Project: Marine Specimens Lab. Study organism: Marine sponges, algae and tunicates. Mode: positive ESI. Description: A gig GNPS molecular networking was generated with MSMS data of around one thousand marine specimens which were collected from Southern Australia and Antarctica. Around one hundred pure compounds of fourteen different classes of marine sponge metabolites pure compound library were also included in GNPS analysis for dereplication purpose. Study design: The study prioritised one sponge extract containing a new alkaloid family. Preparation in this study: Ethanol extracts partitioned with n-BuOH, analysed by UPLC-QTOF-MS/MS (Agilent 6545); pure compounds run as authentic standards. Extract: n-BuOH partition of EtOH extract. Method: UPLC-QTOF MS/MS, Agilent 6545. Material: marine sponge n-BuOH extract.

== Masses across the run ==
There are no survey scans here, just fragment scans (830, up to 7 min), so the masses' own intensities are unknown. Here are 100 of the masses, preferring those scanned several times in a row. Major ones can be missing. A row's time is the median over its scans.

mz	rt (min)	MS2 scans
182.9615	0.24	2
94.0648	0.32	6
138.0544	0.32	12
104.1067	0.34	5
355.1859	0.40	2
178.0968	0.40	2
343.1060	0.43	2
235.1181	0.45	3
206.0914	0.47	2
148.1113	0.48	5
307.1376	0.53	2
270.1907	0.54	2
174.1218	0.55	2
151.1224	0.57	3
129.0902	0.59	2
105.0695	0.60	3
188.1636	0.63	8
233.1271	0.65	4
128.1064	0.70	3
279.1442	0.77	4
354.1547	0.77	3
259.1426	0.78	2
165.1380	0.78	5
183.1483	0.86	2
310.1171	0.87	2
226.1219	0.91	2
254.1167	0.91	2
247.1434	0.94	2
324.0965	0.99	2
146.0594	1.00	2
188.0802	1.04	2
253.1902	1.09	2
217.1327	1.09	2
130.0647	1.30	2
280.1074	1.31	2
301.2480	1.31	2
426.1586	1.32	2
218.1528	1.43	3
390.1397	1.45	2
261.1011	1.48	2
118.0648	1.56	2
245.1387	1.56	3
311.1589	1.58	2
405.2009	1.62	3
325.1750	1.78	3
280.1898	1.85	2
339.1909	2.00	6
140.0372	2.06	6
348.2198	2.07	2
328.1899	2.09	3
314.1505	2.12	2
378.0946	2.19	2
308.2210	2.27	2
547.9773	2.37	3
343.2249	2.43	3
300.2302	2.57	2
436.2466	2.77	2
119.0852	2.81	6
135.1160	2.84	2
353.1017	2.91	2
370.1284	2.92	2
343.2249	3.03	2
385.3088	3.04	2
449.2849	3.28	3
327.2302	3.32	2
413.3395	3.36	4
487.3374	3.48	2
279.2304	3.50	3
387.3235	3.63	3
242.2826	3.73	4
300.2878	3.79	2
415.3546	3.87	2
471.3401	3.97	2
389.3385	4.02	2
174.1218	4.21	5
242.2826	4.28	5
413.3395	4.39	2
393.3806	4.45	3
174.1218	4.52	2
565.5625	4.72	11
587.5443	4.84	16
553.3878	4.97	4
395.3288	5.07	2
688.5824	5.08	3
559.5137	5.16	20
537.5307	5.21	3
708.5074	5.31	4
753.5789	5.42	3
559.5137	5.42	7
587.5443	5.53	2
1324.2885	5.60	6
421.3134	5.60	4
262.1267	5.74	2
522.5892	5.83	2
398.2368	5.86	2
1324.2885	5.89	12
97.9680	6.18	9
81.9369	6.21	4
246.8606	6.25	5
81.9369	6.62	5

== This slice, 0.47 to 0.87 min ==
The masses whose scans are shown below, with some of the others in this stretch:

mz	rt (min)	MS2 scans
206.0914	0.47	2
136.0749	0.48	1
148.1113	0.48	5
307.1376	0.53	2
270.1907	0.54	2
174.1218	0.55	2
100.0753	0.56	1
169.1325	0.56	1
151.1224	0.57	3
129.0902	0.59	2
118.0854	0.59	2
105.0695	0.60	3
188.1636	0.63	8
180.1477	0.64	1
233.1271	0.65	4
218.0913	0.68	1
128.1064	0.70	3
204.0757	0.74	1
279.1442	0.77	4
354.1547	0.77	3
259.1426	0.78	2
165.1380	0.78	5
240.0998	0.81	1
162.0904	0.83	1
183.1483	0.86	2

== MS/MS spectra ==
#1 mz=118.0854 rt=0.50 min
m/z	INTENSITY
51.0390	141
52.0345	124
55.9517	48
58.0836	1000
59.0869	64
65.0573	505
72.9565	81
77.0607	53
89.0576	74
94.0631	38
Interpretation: Composition C5H12NO2+; not identified further. Much of the strong signal is not assigned to this ion.

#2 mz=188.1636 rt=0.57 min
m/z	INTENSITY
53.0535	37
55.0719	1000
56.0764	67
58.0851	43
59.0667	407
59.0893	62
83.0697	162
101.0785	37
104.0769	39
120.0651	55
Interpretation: Composition C10H22NO2+; not identified further. This scan alone may not settle the call. Much of the strong signal is not assigned to this ion.

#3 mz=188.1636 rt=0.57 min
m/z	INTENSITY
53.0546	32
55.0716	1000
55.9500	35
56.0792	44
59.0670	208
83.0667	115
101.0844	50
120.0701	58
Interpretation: Composition C10H22NO2+; not identified further. This scan alone may not settle the call. Much of the strong signal is not assigned to this ion.

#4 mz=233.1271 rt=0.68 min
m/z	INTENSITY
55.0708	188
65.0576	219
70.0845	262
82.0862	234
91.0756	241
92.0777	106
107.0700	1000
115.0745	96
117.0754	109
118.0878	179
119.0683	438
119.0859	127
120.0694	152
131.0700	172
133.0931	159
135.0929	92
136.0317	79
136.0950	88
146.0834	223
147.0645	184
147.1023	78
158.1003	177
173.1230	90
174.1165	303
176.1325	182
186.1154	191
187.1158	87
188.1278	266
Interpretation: Fragments with one fitting formula: 119.0859 C9H11+, 91.0756 C4H11O2+. Formula: undetermined. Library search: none.

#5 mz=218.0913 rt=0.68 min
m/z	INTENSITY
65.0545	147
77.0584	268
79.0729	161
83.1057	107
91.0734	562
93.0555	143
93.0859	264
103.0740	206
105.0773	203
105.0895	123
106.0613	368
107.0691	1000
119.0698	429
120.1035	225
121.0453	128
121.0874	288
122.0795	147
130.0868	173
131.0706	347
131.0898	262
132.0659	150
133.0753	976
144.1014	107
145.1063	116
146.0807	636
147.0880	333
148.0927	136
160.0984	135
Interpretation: Fragments with one fitting formula: 146.0807 C6H12NO3+, 105.0895 C5H13O2+, 77.0584 C3H9O2+. Formula: undetermined. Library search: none.

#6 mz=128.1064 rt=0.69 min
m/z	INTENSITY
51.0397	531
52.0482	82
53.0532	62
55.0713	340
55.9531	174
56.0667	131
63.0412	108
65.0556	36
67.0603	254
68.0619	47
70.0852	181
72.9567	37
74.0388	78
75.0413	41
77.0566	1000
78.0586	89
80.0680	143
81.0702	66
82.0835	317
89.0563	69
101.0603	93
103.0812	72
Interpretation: Ion formula probably C7H14NO+. This scan alone may not settle the call. Much of the strong signal is not assigned to this ion.

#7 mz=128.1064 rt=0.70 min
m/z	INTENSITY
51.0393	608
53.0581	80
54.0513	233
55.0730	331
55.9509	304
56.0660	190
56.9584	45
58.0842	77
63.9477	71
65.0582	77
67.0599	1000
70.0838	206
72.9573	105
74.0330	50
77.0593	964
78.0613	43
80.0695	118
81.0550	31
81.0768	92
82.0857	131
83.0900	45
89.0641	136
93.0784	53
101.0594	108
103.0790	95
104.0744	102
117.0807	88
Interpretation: Ion formula probably C7H14NO+. Much of the strong signal is not assigned to this ion.

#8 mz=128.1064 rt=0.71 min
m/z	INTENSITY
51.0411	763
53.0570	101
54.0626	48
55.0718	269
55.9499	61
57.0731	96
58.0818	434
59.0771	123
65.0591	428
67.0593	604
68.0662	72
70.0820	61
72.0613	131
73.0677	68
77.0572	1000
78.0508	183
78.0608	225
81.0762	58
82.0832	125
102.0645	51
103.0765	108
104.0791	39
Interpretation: Ion formula probably C7H14NO+. Much of the strong signal is not assigned to this ion.

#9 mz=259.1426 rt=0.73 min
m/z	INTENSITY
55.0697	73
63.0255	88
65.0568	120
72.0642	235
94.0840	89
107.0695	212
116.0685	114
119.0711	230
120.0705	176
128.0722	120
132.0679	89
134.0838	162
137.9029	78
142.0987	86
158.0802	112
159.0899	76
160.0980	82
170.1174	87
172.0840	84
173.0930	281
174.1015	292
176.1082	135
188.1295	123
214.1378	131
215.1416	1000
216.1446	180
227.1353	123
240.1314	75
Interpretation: Fragments with one fitting formula: 107.0695 C4H11O3+. Ranked ion formulas (unconfirmed): C15H19N2O2+ 0.21. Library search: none.

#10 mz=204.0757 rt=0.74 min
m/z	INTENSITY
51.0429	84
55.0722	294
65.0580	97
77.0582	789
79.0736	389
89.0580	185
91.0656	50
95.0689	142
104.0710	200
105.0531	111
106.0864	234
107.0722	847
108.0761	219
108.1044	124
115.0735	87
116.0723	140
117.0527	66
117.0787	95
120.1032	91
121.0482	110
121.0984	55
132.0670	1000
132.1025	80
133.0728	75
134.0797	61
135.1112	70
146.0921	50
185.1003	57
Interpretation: Fragments with one fitting formula: 77.0582 C3H9O2+. Ranked ion formulas (unconfirmed): C10H10N3O2+ 0.74. Top candidate: [M+H]+ of C10H9N3O2. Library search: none.

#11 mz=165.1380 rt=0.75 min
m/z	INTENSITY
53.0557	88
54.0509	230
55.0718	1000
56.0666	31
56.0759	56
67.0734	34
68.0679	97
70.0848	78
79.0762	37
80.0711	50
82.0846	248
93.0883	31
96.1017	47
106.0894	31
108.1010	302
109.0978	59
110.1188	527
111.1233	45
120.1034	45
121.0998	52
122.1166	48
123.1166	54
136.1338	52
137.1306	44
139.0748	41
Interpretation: Ion formula probably C10H17N2+. This scan alone may not settle the call. Much of the strong signal is not assigned to this ion.

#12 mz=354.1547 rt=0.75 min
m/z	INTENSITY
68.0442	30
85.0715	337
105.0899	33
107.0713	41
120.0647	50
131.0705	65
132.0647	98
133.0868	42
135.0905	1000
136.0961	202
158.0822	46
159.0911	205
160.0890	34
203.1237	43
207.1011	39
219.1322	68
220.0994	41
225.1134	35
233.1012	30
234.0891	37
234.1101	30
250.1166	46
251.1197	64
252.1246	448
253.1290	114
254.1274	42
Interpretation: Fragments with one fitting formula: 132.0647 C5H10NO3+, 120.0647 C4H10NO3+. Formula: undetermined. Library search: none.

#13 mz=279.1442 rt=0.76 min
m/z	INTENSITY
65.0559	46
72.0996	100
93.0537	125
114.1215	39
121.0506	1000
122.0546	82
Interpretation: Assigned ions: 121.0506 C5H5N4+, 93.0537 C3H9O3+. Ion formula probably C13H19N4O3+. Estimated probability 0.61.

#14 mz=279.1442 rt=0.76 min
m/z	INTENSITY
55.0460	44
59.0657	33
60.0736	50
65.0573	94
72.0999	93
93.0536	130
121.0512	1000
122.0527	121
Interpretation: Assigned product ions: 121.0512 C5H5N4+, 93.0536 C3H9O3+. Ion formula probably C13H19N4O3+. Estimated probability 0.61.

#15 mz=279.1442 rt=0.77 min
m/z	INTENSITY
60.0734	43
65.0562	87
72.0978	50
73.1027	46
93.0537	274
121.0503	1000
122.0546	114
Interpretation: Ion formula probably C13H19N4O3+. Estimated probability 0.61.

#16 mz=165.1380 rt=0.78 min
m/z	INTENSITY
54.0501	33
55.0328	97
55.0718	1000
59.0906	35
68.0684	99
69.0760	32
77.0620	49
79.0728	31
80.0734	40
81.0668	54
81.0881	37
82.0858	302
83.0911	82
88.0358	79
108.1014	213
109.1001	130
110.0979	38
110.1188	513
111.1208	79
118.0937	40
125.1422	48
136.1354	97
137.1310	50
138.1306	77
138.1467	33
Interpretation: Ion formula probably C10H17N2+. This scan alone may not settle the call. Much of the strong signal is not assigned to this ion.

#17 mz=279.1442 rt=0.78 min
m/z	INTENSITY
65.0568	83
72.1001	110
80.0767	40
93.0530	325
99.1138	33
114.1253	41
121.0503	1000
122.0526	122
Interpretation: Ion formula probably C13H19N4O3+. Estimated probability 0.61.

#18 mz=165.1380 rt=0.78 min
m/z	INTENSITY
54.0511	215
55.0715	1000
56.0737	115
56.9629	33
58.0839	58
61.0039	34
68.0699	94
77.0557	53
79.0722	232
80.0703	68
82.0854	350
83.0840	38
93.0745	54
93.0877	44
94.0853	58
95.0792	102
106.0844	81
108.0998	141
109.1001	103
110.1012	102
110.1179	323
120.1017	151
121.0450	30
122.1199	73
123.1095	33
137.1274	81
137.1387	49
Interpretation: Ion formula probably C10H17N2+. This scan alone may not settle the call. Much of the strong signal is not assigned to this ion.

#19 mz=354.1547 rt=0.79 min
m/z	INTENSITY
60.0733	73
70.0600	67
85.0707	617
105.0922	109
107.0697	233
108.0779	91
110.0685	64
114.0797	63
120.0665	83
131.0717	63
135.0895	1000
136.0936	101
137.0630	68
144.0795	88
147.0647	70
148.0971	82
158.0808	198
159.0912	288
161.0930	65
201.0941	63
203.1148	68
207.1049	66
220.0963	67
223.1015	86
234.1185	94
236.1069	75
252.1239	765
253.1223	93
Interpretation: Fragments with one fitting formula: 107.0697 C4H11O3+, 105.0922 C5H13O2+. Formula: undetermined. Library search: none.

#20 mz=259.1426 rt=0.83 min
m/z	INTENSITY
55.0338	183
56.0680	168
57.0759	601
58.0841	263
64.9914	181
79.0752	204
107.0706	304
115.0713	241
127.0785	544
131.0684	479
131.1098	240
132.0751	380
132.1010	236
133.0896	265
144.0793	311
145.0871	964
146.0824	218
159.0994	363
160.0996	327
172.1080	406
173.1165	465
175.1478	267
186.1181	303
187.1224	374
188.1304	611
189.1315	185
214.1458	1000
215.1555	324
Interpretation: Ranked ion formulas (unconfirmed): C15H19N2O2+ 0.29. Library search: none.

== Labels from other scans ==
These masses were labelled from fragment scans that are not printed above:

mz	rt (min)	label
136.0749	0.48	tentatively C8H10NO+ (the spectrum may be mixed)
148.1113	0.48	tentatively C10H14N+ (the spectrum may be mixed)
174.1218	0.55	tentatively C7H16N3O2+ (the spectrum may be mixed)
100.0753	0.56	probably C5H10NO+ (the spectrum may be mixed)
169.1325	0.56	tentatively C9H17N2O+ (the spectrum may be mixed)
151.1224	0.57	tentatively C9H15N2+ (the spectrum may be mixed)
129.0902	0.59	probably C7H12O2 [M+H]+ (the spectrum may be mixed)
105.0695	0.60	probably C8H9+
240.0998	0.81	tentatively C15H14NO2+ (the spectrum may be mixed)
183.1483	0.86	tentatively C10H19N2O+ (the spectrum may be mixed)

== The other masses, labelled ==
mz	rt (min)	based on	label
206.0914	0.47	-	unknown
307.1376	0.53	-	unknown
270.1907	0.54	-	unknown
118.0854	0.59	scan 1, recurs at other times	probably C5H12NO2+ (the spectrum may be mixed) (perhaps background, or a peak's tail)
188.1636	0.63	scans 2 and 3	probably C10H22NO2+ (the spectrum may be mixed)
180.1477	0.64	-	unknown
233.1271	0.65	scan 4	unknown
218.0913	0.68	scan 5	unknown
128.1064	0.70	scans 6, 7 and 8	tentatively C7H14NO+ (the spectrum may be mixed)
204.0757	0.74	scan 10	unknown
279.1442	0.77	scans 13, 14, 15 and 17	tentatively C13H19N4O3+
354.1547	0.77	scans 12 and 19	unknown
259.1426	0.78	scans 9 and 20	unknown
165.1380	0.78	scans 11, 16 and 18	tentatively C10H17N2+ (the spectrum may be mixed)
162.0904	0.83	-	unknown